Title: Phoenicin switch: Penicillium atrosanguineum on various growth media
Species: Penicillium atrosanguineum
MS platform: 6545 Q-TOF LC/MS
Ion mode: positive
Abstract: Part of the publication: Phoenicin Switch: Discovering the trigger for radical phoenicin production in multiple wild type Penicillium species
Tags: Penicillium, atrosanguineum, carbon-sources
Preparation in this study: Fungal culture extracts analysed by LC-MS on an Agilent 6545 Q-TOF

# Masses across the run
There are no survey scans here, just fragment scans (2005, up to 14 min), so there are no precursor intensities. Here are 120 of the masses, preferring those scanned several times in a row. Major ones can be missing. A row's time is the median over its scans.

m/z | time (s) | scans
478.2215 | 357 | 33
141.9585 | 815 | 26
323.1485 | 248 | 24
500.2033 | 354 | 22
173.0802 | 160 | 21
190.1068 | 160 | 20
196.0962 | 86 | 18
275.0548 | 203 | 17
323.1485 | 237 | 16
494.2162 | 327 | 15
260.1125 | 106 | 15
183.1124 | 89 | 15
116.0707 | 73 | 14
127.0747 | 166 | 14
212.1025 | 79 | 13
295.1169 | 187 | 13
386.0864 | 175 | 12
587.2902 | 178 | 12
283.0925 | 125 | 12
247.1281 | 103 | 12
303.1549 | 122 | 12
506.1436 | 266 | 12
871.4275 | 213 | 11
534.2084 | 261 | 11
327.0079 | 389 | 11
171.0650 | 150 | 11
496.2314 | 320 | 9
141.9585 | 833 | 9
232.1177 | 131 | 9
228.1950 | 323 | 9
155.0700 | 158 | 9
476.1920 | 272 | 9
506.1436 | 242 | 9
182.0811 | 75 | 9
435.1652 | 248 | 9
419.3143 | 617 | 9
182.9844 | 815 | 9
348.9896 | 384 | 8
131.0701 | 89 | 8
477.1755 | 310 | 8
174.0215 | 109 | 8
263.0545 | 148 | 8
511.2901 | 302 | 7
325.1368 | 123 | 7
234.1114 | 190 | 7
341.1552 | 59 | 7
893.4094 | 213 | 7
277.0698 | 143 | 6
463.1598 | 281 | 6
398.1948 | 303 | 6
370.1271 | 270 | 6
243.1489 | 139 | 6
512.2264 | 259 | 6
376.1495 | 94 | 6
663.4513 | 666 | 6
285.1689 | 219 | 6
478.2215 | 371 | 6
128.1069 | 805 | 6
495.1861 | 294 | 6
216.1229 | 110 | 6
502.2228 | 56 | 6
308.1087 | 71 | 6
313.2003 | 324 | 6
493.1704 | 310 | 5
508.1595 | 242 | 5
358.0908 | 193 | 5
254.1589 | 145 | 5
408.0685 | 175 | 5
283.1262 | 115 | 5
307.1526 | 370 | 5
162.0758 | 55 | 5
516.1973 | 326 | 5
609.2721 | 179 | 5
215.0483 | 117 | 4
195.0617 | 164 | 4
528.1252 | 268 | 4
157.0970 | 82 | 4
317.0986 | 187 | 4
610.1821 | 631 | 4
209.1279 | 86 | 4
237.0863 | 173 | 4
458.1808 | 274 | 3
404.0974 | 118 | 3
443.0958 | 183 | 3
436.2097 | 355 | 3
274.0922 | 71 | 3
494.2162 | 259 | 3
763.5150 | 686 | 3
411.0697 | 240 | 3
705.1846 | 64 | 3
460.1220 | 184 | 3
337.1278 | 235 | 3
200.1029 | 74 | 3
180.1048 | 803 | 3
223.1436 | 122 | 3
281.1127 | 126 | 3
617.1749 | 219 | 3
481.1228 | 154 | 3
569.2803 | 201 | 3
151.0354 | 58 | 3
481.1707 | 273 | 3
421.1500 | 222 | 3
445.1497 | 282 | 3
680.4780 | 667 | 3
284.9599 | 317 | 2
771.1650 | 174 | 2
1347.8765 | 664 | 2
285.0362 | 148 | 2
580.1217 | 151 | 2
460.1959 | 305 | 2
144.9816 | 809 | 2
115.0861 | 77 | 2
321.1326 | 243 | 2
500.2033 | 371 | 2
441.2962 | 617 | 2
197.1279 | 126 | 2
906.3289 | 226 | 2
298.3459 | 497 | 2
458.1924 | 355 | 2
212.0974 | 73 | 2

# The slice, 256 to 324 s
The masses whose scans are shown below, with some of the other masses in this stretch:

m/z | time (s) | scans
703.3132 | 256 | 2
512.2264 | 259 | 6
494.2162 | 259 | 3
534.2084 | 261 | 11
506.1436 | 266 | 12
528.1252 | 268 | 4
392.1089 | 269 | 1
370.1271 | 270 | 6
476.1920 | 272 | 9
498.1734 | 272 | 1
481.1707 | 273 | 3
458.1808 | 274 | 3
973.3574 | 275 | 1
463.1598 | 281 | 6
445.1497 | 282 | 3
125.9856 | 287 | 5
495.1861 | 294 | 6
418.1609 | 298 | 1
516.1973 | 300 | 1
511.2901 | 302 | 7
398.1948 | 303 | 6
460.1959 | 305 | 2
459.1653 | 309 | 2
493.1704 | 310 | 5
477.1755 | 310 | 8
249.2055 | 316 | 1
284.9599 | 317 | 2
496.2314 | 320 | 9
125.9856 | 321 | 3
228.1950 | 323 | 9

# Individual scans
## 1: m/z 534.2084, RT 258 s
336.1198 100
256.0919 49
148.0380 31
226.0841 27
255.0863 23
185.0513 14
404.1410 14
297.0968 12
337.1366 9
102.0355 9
C28H33NNaO8+; most likely C28H33NO8 as [M+Na]+. No structure assigned. A better scan would help confirm this. Estimated probability 0.71.

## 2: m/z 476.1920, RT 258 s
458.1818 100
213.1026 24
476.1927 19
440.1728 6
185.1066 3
Mass differences fit H2O to 458.1818. Fragments: 458.1818 C25H24N5O4+, 213.1026 C13H13N2O+. C25H26N5O5+; most likely C25H25N5O5 as [M+H]+. No structure assigned. Estimated probability 0.88. Class: Diazanaphthalenes.
Ranked candidates for C25H25N5O5 [M+H]+:
  CC1(C)NC2N(C1=O)c1ccccc1C2(O)CC1C(=O)NC(C)(O)c2nc3ccccc3c(=O)n21 (in silico), p=0.17
  something else, p=0.83

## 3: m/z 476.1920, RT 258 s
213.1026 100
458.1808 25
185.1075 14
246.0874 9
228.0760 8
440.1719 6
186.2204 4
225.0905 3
Peaks explained: 458.1808 C25H24N5O4+, 213.1026 C13H13N2O+. C25H26N5O5+; most likely C25H25N5O5 as [M+H]+. No structure assigned. Estimated probability 0.89. Class: Diazanaphthalenes.

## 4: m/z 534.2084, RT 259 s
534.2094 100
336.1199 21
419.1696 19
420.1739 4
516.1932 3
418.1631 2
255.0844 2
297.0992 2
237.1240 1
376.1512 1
C28H33NNaO8+; most likely C28H33NO8 as [M+Na]+. No structure assigned. A better scan would help confirm this. Estimated probability 0.71.

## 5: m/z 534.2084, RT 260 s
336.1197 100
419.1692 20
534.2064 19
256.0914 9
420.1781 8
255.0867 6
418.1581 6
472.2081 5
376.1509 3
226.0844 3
C28H33NNaO8+; most likely C28H33NO8 as [M+Na]+. No structure assigned. A better scan would help confirm this. Estimated probability 0.71.

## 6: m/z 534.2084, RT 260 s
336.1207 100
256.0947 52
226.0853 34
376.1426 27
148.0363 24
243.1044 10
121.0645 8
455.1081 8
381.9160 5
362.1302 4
C28H33NNaO8+; most likely C28H33NO8 as [M+Na]+. No structure assigned. A better scan would help confirm this. Estimated probability 0.71.

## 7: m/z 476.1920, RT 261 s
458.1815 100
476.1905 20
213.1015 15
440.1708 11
Mass differences fit H2O to 458.1815. Assigned ions: 458.1815 C25H24N5O4+, 440.1708 C25H22N5O3+, 213.1015 C13H13N2O+. C25H26N5O5+; most likely C25H25N5O5 as [M+H]+. No structure assigned. Estimated probability 0.88.
Ranked candidates for C25H25N5O5 [M+H]+:
  CC1(C)NC2N(C1=O)c1ccccc1C2(O)CC1C(=O)NC(C)(O)c2nc3ccccc3c(=O)n21 (in silico), p=0.17
  something else, p=0.83

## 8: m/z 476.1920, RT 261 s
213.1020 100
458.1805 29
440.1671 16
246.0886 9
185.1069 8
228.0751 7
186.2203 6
Assigned product ions: 458.1805 C25H24N5O4+, 213.1020 C13H13N2O+, 185.1069 C12H13N2+. C25H26N5O5+; most likely C25H25N5O5 as [M+H]+. No structure assigned. Estimated probability 0.88. Class: Diazanaphthalenes.

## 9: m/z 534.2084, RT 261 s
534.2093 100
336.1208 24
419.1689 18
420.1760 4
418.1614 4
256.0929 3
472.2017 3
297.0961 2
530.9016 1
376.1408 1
Peaks explained: 419.1689 C22H27O8+, 336.1208 C18H19NNaO4+. C28H33NNaO8+; most likely C28H33NO8 as [M+Na]+. No structure assigned. Estimated probability 0.75.

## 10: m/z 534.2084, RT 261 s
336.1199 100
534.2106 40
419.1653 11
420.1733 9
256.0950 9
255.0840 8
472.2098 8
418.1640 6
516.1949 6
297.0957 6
C28H33NNaO8+; most likely C28H33NO8 as [M+Na]+. No structure assigned. A better scan would help confirm this. Estimated probability 0.71.

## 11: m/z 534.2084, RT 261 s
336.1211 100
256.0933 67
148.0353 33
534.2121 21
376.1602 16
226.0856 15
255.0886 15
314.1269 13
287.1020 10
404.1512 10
Tentative composition C28H33NNaO8+. A better scan would help confirm this.

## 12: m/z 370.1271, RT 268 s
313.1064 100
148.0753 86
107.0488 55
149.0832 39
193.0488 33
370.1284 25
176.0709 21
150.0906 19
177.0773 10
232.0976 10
Fragment formulas: 313.1064 C18H17O5+, 148.0753 C9H10NO+, 107.0488 C7H7O+. The ion is C20H20NO6+. Estimated probability 0.97.

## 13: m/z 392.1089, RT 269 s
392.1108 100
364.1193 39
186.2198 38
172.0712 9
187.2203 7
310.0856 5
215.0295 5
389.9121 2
The ion is C20H19NNaO6+. This ion alone may not settle the call.

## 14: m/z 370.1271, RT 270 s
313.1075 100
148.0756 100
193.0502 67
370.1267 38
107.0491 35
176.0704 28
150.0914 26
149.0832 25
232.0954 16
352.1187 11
Fragments: 313.1075 C18H17O5+, 193.0502 C10H9O4+, 148.0756 C9H10NO+, 107.0491 C7H7O+. The ion is C20H20NO6+. Estimated probability 0.97.

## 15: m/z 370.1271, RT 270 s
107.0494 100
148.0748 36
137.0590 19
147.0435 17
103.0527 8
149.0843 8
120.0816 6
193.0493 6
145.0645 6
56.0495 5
Fragments: 148.0748 C9H10NO+, 107.0494 C7H7O+. Tentative composition C20H20NO6+. Estimated probability 0.82.

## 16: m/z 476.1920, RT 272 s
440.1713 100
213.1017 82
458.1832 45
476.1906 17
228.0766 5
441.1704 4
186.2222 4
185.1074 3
Fragment formulas: 440.1713 C25H22N5O3+, 228.0766 C12H10N3O2+, 213.1017 C13H13N2O+. C25H26N5O5+; most likely C25H25N5O5 as [M+H]+. No structure assigned. Estimated probability 0.96. Class: Diazanaphthalenes.
Ranked candidates for C25H25N5O5 [M+H]+:
  CC1(C)NC2N(C1=O)c1ccccc1C2(O)CC1C(=O)NC(C)(O)c2nc3ccccc3c(=O)n21 (in silico), p=0.19
  something else, p=0.81

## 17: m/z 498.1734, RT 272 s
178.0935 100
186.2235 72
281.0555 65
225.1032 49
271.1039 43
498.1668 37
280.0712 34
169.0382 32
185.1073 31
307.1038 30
This mass peaks at the same time as that of scan 2, and together they fit one molecule, C25H25N5O5, as [M+H]+ there and [M+Na]+ here. That would make the ion C25H25N5NaO5+.

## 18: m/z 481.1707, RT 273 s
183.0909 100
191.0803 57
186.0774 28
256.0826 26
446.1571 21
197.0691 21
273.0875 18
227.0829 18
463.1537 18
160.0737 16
Fragment formulas: 273.0875 C14H13N2O4+, 191.0803 C10H11N2O2+, 183.0909 C12H11N2+. C24H25N4O7+; most likely C24H24N4O7 as [M+H]+. No structure assigned. Estimated probability 0.87.

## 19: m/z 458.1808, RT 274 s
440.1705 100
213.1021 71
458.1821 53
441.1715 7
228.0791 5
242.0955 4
This mass peaks at the same time as that of scan 2, and the two masses fit one molecule, C25H25N5O5, as [M+H]+ there and [M+H-H2O]+ here. The ion is then C25H24N5O4+.

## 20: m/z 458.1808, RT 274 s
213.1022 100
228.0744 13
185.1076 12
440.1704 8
This mass peaks at the same time as that of scan 2, and together they fit one molecule, C25H25N5O5, as [M+H]+ there and [M+H-H2O]+ here. The ion is then C25H24N5O4+.

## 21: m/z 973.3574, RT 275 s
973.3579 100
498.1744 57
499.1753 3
This mass peaks at the same time as that of scan 2, and together they fit one molecule, C25H25N5O5, as [M+H]+ there and [2M+Na]+ here. So this ion is probably C50H50N10NaO10+.

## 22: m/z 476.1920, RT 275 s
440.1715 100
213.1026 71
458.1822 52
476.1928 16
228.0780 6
Fragments: 458.1822 C25H24N5O4+, 440.1715 C25H22N5O3+, 213.1026 C13H13N2O+. C25H26N5O5+; most likely C25H25N5O5 as [M+H]+. No structure assigned. Estimated probability 0.96.
Ranked candidates for C25H25N5O5 [M+H]+:
  CC1(C)NC2N(C1=O)c1ccccc1C2(O)CC1C(=O)NC(C)(O)c2nc3ccccc3c(=O)n21 (in silico), p=0.19
  something else, p=0.81

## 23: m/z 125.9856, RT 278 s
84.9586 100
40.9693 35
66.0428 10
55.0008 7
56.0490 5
Reads as inorganic or metal-containing ion. Estimated probability 0.65.

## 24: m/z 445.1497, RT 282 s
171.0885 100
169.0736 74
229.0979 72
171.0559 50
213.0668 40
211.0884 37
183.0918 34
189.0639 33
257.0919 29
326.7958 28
Tentative composition C24H21N4O5+. This ion alone may not settle the call. Estimated probability 0.60.

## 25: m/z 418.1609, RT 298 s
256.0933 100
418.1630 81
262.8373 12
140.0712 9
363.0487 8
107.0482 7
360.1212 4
Assigned product ions: 256.0933 C13H15NNaO3+, 140.0712 C7H10NO2+, 107.0482 C7H7O+. Tentative composition C23H25NNaO5+. Estimated probability 0.65.

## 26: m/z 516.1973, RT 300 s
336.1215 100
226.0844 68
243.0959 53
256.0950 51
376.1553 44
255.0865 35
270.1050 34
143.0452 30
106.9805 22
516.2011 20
The ion is C28H31NNaO7+. A better scan would help confirm this.

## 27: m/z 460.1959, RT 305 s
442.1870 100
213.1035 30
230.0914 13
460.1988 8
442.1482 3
Mass differences fit H2O to 442.1870. Tentatively CC1NC(=O)C(CC2(O)c3ccccc3N3C(=O)C(C)(C)NC32)n2c1nc1ccccc1c2=O (C25H25N5O4, [M+H]+). Estimated probability 0.53. Class: Diazanaphthalenes. A better scan would help confirm this.
Ranked candidates for C25H25N5O4 [M+H]+:
  CC1NC(=O)C(CC2(O)c3ccccc3N3C(=O)C(C)(C)NC32)n2c1nc1ccccc1c2=O, p=0.53
  something else, p=0.47

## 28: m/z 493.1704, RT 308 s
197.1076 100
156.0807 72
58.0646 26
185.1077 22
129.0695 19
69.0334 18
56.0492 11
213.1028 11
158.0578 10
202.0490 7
Assigned product ions: 197.1076 C13H13N2+, 156.0807 C11H10N+, 58.0646 C3H8N+. C25H25N4O7+; most likely C25H24N4O7 as [M+H]+. No structure assigned. Estimated probability 0.89.

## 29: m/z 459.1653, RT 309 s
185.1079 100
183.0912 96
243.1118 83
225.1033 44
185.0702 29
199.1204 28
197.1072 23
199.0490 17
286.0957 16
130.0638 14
Fragments: 243.1118 C14H15N2O2+, 199.0490 C11H7N2O2+, 197.1072 C13H13N2+, 185.1079 C12H13N2+, 185.0702 C11H9N2O+, 183.0912 C12H11N2+. C25H23N4O5+; most likely C25H22N4O5 as [M+H]+. No structure assigned. Estimated probability 0.71.
Ranked candidates:
  CC(=O)c1nc2ccccc2c(=O)n1C1CC2(OC1=O)c1ccccc1N1C(=O)C(C)(C)NC12 as [M+H]+, p=0.18
  CC(=O)N1C2N(C(=O)C1(C)C)c1ccccc1C21CC(n2cnc3ccccc3c2=O)C(=O)O1 as [M+H]+ (in silico), p=0.05
  CC(=O)c1nc2ccccc2c(=O)n1C(CC1(O)c2ccccc2N2C(=O)C(C)(C)NC21)C(=O)O as [M+H-H2O]+, p=0.04
  something else, p=0.73

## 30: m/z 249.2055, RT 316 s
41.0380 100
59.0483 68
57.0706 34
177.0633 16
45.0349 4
Assigned ions: 59.0483 C3H7O+, 57.0706 C4H9+, 41.0380 C3H5+. Tentative composition C13H29O4+. Estimated probability 0.77.

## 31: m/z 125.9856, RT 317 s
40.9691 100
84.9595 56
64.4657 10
Reads as inorganic or metal-containing ion. Estimated probability 0.80.

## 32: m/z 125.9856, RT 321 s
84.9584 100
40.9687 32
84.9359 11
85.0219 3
Reads as inorganic or metal-containing ion. Estimated probability 0.80.

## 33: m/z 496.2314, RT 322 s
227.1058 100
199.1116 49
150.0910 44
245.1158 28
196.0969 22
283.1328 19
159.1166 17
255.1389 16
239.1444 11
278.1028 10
Fragment formulas: 227.1058 C15H15O2+, 199.1116 C14H15O+, 150.0910 C9H12NO+. Tentative composition C28H34NO7+. Estimated probability 0.76.

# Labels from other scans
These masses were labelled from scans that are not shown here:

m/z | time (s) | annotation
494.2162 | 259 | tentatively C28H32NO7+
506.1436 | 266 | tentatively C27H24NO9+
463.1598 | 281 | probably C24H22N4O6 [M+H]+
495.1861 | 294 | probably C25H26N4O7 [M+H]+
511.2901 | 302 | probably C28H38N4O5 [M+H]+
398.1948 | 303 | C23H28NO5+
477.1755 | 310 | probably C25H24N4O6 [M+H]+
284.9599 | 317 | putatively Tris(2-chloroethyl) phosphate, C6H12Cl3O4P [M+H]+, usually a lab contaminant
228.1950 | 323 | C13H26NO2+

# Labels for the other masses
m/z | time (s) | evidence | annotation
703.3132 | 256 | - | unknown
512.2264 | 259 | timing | probably [M+H]+ of the molecule that gives 534.2084 (C28H33NO8)
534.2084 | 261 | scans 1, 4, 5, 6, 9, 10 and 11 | probably C28H33NO8 [M+Na]+
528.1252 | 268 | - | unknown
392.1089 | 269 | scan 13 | probably C20H19NNaO6+
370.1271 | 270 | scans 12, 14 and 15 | C20H20NO6+
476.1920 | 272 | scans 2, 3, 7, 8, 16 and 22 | probably C25H25N5O5 [M+H]+
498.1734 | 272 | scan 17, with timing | probably [M+Na]+ of the molecule that gives 476.1920 (C25H25N5O5)
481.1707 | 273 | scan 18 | probably C24H24N4O7 [M+H]+
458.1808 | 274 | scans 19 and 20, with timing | probably [M+H-H2O]+ of the molecule that gives 476.1920 (C25H25N5O5)
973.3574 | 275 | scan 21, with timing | probably [2M+Na]+ of the molecule that gives 476.1920 (C25H25N5O5)
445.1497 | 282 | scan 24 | tentatively C24H21N4O5+
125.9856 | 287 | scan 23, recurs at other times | probably an inorganic or metal-containing ion (perhaps background, or a peak's tail)
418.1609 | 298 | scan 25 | tentatively C23H25NNaO5+
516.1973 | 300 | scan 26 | probably C28H31NNaO7+
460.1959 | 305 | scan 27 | tentatively CC1NC(=O)C(CC2(O)c3ccccc3N3C(=O)C(C)(C)NC32)n2c1nc1ccccc1c2=O, C25H25N5O4 [M+H]+
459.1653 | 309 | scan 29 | probably C25H22N4O5 [M+H]+
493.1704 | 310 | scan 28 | probably C25H24N4O7 [M+H]+
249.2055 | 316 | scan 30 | tentatively C13H29O4+
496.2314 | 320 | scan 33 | tentatively C28H34NO7+
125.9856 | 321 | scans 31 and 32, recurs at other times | probably an inorganic or metal-containing ion (perhaps background, or a peak's tail)

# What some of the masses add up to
- At 261 s, 2 masses probably come from one molecule, C28H33NO8: 534.2084 [M+Na]+ and 512.2264 [M+H]+.
- At 272 s, 4 masses probably come from one molecule, C25H25N5O5: 476.1920 [M+H]+, 498.1734 [M+Na]+, 458.1808 [M+H-H2O]+ and 973.3574 [2M+Na]+.